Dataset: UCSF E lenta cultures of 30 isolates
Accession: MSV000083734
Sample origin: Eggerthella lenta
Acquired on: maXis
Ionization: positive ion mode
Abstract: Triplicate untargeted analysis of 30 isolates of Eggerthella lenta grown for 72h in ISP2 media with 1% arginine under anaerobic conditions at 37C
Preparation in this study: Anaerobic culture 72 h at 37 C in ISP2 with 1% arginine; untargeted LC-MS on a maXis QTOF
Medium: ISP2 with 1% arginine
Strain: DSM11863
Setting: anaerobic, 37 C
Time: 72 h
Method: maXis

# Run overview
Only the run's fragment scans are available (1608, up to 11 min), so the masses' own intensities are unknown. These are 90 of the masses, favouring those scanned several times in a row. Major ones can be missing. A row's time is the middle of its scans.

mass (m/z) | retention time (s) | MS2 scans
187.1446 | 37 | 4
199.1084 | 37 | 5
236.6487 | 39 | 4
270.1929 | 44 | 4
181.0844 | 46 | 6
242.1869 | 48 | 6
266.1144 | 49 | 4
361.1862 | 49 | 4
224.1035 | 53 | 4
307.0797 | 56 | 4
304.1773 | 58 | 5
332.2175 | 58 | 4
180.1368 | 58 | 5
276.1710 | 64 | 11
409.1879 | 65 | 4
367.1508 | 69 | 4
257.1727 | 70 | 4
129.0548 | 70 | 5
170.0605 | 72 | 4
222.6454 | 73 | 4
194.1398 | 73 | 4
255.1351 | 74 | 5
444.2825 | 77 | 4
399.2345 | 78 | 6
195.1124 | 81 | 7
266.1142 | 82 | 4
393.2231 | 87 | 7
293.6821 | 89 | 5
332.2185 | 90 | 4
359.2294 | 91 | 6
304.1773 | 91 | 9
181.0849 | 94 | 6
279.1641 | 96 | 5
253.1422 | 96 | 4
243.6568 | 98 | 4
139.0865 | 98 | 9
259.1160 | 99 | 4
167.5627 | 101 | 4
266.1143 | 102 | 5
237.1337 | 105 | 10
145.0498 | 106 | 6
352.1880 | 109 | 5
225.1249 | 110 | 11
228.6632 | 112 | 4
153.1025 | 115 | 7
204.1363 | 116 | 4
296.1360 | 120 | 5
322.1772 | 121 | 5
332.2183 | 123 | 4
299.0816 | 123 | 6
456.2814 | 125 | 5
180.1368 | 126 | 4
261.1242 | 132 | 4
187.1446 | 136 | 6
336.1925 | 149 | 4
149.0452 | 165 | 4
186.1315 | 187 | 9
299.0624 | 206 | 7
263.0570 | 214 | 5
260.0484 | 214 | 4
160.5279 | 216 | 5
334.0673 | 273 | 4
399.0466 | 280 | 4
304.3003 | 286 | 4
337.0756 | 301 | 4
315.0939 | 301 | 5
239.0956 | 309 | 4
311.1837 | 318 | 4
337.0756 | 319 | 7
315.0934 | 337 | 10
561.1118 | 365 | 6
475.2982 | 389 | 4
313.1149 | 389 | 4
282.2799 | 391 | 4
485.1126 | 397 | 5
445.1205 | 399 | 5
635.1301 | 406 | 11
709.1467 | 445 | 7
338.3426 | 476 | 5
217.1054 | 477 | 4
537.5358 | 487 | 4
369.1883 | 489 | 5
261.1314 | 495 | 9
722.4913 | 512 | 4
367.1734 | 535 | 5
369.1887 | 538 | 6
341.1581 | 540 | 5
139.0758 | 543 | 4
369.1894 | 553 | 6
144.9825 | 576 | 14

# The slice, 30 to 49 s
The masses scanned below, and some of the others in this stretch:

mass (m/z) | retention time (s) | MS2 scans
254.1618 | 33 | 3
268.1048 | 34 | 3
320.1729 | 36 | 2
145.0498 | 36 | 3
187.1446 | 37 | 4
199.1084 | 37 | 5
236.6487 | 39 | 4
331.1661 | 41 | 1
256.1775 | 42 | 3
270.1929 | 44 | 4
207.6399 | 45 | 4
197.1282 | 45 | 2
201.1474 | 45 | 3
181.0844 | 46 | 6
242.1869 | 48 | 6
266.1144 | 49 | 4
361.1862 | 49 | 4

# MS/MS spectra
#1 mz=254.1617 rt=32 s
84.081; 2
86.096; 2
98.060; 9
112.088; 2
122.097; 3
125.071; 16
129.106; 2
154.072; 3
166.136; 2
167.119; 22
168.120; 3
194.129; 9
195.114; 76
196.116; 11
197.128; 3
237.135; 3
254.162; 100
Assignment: [M+H]+ of C11H19N5O2; a weak lead is Verpacamide A, NC(N)=NCCCC1NC(=O)C2CCCN2C1=O or something close to it. Estimated probability 0.67.
Assigned peaks: 254.162 C11H20N5O2+ precursor; 237.135 C11H17N4O2+; 195.114 C10H15N2O2+; 194.129 C10H16N3O+; 167.119 C9H15N2O+; 125.071 C6H9N2O+; 122.097 C8H12N+; 98.060 C5H8NO+

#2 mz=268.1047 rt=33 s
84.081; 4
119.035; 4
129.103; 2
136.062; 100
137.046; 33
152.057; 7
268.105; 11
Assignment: Likely Adenosine, Nc1ncnc2c1ncn2C1OC(CO)C(O)C1O (C10H13N5O4, [M+H]+). Estimated probability 0.78.
Assigned peaks: 268.105 C10H14N5O4+ precursor; 152.057 C5H6N5O+; 137.046 C5H5N4O+; 136.062 C5H6N5+ protonated adenine; 84.081 C5H10N+
Possible structures for C10H13N5O4 [M+H]+ (probability): Adenosine, Nc1ncnc2c1ncn2C1OC(CO)C(O)C1O 0.78; not listed 0.22

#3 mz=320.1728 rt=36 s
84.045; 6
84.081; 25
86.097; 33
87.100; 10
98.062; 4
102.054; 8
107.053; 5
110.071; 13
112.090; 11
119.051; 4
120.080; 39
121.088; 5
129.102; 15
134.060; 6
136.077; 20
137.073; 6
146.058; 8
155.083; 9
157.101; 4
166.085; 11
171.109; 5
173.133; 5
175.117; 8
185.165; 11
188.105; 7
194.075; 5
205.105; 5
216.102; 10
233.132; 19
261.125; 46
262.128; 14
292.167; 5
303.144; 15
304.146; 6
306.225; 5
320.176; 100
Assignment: Fragments with one fitting formula: 173.133 C13H17+, 157.101 C12H13+, 136.077 C8H10NO+, 120.080 C8H10N+, 110.071 C5H8N3+, 102.054 C4H8NO2+, 86.097 C5H12N+, 84.081 C5H10N+, 84.045 C4H6NO+. Often a marker: 136.077 (tyrosine immonium), 120.080 (phenylalanine immonium), 110.071 (histidine immonium); isomers are possible. Candidate ion formulas, none certain: C15H22N5O3+, score 0.22.

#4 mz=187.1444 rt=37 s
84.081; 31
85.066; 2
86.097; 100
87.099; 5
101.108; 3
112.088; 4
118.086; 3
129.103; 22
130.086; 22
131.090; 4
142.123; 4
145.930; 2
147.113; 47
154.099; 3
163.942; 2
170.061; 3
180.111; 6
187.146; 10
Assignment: Ion C9H19N2O2+, likely [M+H]+ of C9H18N2O2; structure open. Estimated probability 0.79.
Assigned peaks: 187.146 C9H19N2O2+ precursor; 147.113 C6H15N2O2+; 142.123 C8H16NO+; 130.086 C6H12NO2+; 129.103 C6H13N2O+; 86.097 C5H12N+; 84.081 C5H10N+

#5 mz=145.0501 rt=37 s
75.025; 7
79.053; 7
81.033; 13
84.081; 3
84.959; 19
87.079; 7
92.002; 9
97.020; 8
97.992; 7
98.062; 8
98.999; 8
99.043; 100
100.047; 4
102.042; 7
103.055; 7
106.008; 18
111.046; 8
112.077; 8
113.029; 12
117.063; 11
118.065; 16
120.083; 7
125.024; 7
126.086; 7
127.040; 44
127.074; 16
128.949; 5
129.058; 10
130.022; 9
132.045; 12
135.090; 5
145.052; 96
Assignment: Neutral losses: H2O to 127.040, CH2O2 to 99.043, CH2O2 + H2O to 81.033.

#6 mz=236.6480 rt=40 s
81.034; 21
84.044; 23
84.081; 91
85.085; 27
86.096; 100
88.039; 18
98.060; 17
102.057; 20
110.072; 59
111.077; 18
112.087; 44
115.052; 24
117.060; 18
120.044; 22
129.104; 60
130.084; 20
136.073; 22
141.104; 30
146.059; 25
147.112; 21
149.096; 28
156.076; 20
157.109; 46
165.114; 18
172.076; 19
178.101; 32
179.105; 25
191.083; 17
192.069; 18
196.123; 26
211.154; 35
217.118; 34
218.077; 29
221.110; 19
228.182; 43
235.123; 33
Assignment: No annotation.

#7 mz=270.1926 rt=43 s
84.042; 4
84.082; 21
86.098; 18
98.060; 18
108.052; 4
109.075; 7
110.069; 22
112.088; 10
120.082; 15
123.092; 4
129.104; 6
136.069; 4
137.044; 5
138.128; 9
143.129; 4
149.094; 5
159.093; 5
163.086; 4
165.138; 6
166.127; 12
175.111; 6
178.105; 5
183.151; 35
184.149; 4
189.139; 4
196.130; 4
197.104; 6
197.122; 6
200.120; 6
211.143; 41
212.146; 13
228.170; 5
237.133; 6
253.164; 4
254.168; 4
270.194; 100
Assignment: Tentative composition C12H24N5O2+. Estimated probability 0.66.
Assigned peaks: 270.194 C12H24N5O2+ precursor; 228.170 C11H22N3O2+; 197.104 C8H13N4O2+; 183.151 C10H19N2O+; 175.111 C10H13N3+•; 163.086 C9H11N2O+; 143.129 C6H15N4+; 138.128 C9H16N+; 123.092 C7H11N2+; 112.088 C5H10N3+; 109.075 C6H9N2+; 98.060 C5H8NO+; 86.098 C5H12N+; 84.082 C5H10N+
Possible structures for C12H23N5O2 [M+H]+ (probability): cyclo(L-Leu-Arg), CC(C)CC1NC(=O)C(CCCNC(=N)N)NC1=O 0.38; CCC(C)C1NC(=O)C(CCCNC(=N)N)NC1=O (in silico) 0.04; not listed 0.58

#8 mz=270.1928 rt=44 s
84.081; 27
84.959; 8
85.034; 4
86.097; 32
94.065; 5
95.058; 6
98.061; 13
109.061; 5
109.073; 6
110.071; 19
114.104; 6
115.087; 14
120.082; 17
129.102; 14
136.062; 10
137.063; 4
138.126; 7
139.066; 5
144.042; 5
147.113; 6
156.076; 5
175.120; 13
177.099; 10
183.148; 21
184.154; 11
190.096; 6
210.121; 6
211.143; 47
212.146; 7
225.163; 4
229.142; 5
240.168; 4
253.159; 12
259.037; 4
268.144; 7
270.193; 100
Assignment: Tentative composition C12H24N5O2+. This scan alone may not settle the call. Estimated probability 0.66.
Assigned peaks: 270.193 C12H24N5O2+ precursor; 175.120 C6H15N4O2+; 147.113 C6H15N2O2+; 136.062 C5H6N5+; 129.102 C6H13N2O+; 120.082 C8H10N+; 115.087 C5H11N2O+; 110.071 C5H8N3+; 98.061 C5H8NO+; 94.065 C6H8N+; 86.097 C5H12N+; 84.081 C5H10N+
Possible structures for C12H23N5O2 [M+H]+ (probability): cyclo(L-Leu-Arg), CC(C)CC1NC(=O)C(CCCNC(=N)N)NC1=O 0.24; CCC(C)C1NC(=O)C(CCCNC(=N)N)NC1=O (in silico) 0.03; not listed 0.73

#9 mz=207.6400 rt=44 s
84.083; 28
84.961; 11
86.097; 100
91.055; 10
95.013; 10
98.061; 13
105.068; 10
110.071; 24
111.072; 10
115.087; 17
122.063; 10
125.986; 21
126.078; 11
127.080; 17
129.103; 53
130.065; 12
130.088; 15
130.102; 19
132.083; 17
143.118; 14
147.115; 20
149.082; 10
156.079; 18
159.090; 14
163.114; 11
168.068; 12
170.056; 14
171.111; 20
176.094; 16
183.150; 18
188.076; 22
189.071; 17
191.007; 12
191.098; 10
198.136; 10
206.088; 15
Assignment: No confident match or formula.

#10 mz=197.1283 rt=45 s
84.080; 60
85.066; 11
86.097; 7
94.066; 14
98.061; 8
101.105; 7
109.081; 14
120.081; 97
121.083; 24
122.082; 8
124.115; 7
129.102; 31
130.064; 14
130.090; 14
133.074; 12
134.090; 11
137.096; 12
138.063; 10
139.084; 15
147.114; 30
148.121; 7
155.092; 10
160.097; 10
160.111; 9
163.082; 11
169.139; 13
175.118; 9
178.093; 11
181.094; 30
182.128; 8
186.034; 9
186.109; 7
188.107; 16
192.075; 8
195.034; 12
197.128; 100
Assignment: Tentative composition C10H17N2O2+.

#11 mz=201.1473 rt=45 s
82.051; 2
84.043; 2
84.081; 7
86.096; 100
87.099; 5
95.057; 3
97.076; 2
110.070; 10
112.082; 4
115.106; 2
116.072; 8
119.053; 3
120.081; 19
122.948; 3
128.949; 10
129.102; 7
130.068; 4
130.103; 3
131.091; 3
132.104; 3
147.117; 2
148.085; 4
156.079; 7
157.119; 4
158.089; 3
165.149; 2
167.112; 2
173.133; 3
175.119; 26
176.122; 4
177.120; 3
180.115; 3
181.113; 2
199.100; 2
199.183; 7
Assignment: Not annotated.

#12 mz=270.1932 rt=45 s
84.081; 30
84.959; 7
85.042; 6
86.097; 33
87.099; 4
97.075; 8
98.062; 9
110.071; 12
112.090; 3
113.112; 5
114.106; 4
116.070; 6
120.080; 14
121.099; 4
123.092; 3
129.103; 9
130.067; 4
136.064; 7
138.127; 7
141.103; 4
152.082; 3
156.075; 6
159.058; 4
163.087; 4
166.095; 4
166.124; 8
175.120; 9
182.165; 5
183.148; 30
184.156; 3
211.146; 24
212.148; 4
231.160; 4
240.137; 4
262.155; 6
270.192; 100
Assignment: Tentative composition C12H24N5O2+. This scan alone may not settle the call. Estimated probability 0.64.
Assigned peaks: 270.192 C12H24N5O2+ precursor; 184.156 C8H18N5+; 182.165 C10H20N3+; 175.120 C6H15N4O2+; 166.124 C10H16NO+; 163.087 C9H11N2O+; 152.082 C7H10N3O+; 141.103 C7H13N2O+; 136.064 C7H8N2O+•; 129.103 C6H13N2O+; 123.092 C7H11N2+; 116.070 C5H10NO2+; 110.071 C5H8N3+; 97.075 C5H9N2+; 86.097 C5H12N+; 84.081 C5H10N+
Possible structures for C12H23N5O2 [M+H]+ (probability): cyclo(L-Leu-Arg), CC(C)CC1NC(=O)C(CCCNC(=N)N)NC1=O 0.20; CCC(C)C1NC(=O)C(CCCNC(=N)N)NC1=O (in silico) 0.03; not listed 0.77

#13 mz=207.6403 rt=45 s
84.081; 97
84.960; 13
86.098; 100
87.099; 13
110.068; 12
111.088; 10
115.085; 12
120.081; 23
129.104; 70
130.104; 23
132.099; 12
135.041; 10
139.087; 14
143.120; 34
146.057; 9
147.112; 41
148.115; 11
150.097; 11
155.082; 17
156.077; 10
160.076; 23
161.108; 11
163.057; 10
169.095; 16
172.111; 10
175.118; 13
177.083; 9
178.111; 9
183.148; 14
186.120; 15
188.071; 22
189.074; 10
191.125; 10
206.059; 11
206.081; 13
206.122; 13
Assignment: No annotation.

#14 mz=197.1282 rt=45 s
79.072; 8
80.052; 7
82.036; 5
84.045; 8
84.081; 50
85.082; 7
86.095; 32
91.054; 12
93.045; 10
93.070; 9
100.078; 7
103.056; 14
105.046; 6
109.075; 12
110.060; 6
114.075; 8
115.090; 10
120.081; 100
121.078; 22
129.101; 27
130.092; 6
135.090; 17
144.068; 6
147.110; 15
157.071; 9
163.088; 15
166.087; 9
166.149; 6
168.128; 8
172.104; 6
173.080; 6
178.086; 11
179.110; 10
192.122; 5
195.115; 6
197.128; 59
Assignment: Tentative composition C10H17N2O2+.

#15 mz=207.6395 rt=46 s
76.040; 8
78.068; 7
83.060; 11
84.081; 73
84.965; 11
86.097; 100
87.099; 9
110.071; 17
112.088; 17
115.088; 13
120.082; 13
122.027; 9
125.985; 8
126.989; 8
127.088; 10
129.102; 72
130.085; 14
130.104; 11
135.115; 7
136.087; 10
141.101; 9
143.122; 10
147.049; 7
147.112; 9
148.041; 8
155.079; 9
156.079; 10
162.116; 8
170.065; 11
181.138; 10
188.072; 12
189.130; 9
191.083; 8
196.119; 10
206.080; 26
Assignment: Unassigned.

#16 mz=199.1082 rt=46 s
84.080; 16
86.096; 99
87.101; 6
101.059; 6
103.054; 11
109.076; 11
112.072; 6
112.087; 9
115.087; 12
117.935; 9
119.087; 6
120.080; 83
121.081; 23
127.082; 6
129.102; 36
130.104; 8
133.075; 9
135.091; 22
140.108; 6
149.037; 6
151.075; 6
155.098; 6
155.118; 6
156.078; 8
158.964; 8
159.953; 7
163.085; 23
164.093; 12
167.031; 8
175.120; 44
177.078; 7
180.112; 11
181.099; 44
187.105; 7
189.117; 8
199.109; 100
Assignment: Tentative composition C9H15N2O3+. This scan alone may not settle the call. Estimated probability 0.89.
Assigned peaks: 199.109 C9H15N2O3+ precursor; 155.118 C8H15N2O+; 133.075 C8H9N2+; 129.102 C6H13N2O+; 120.080 C8H10N+; 115.087 C5H11N2O+; 109.076 C6H9N2+; 103.054 C8H7+; 101.059 C5H9O2+; 86.096 C5H12N+
Possible structures for C9H14N2O3 [M+H]+ (probability): 2-Methyl-3-(2',3',4'-trihydroxybutyl)pyrazine, Cc1nccnc1CC(O)C(O)CO 0.14; COc1nccnc1C(C)(O)CCO (in silico) 0.04; not listed 0.82

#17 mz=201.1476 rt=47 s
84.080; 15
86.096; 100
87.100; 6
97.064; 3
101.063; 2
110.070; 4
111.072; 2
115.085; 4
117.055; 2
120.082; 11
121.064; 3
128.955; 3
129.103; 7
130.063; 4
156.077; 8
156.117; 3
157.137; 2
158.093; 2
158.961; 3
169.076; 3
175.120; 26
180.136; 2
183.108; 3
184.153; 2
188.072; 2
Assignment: Fragments with one fitting formula: 129.103 C6H13N2O+.

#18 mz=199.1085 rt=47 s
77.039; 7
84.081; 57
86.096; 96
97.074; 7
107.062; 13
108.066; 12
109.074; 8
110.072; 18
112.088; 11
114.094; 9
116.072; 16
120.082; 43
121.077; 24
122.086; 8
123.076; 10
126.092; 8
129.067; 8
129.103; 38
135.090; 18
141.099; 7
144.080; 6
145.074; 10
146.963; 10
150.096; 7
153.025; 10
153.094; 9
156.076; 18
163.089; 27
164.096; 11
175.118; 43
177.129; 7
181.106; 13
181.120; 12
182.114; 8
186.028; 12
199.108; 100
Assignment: Composition C9H15N2O3+; not identified further. This scan alone may not settle the call. Estimated probability 0.91.
Assigned peaks: 199.108 C9H15N2O3+ precursor; 164.096 C9H12N2O+•; 129.103 C6H13N2O+; 126.092 C7H12NO+; 123.076 C3H11N2O3+; 121.077 C7H9N2+; 108.066 C3H10NO3+; 86.096 C5H12N+; 84.081 C5H10N+; 77.039 C6H5+
Possible structures for C9H14N2O3 [M+H]+ (probability): 2-Methyl-3-(2',3',4'-trihydroxybutyl)pyrazine, Cc1nccnc1CC(O)C(O)CO 0.33; 4-(6-methylpyrazin-2-yl)butane-1,2,3-triol, Cc1cncc(CC(O)C(O)CO)n1 0.08; not listed 0.59

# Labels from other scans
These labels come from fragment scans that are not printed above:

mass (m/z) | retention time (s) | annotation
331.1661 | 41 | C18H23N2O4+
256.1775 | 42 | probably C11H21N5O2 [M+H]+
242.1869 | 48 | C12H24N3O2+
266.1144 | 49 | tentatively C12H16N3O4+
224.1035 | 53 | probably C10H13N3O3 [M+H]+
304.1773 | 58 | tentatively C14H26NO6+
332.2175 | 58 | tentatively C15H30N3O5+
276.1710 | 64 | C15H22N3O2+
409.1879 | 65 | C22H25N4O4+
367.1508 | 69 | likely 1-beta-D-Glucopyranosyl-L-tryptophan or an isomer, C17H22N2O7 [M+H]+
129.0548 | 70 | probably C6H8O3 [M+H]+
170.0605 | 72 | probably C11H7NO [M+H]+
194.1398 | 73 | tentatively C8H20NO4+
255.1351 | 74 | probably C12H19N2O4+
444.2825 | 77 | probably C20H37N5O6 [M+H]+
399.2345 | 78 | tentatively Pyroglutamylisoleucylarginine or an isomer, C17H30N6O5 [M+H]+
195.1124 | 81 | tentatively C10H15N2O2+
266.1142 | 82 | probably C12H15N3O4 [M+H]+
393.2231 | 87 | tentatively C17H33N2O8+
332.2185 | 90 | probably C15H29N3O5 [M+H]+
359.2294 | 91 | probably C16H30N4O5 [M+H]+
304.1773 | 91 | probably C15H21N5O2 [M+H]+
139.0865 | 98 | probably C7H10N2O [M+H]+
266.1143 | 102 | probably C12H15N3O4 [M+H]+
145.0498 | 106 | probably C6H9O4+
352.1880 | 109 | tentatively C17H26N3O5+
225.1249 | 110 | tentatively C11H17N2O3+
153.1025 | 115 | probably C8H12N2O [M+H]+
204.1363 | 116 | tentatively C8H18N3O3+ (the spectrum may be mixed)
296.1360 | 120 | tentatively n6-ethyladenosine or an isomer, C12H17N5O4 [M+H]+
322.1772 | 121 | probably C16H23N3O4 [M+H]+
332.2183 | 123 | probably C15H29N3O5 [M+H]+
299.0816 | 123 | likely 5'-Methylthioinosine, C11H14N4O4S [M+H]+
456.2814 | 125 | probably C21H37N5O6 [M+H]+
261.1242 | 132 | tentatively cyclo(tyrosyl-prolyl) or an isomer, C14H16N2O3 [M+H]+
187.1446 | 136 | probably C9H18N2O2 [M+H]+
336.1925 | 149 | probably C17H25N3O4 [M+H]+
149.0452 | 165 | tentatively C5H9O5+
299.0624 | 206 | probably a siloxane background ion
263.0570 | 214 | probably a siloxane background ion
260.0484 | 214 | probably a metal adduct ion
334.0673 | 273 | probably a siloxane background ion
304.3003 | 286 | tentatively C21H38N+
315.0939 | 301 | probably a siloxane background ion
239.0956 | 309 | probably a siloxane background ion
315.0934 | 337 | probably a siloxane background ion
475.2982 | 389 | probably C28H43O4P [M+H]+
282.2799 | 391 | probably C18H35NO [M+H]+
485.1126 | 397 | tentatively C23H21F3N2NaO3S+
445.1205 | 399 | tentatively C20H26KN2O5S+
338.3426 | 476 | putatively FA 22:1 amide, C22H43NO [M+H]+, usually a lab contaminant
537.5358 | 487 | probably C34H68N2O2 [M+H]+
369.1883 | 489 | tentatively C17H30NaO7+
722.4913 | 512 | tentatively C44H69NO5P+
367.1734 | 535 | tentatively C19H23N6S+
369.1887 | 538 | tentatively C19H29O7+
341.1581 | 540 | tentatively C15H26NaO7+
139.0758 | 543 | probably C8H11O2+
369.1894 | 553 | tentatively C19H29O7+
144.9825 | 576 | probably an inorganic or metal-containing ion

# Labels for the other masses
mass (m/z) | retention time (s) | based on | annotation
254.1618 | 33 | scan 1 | tentatively Verpacamide A or an isomer, C11H19N5O2 [M+H]+
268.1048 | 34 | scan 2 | likely Adenosine, C10H13N5O4 [M+H]+
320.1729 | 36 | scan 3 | unassigned
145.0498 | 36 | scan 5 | unassigned
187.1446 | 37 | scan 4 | probably C9H18N2O2 [M+H]+
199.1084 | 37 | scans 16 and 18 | tentatively C9H15N2O3+
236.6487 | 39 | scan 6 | unassigned
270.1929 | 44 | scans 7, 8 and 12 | tentatively C12H24N5O2+
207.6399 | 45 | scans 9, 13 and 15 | unassigned
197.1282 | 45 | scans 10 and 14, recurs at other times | tentatively C10H17N2O2+ (perhaps background, or a peak's tail)
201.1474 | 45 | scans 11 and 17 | unassigned
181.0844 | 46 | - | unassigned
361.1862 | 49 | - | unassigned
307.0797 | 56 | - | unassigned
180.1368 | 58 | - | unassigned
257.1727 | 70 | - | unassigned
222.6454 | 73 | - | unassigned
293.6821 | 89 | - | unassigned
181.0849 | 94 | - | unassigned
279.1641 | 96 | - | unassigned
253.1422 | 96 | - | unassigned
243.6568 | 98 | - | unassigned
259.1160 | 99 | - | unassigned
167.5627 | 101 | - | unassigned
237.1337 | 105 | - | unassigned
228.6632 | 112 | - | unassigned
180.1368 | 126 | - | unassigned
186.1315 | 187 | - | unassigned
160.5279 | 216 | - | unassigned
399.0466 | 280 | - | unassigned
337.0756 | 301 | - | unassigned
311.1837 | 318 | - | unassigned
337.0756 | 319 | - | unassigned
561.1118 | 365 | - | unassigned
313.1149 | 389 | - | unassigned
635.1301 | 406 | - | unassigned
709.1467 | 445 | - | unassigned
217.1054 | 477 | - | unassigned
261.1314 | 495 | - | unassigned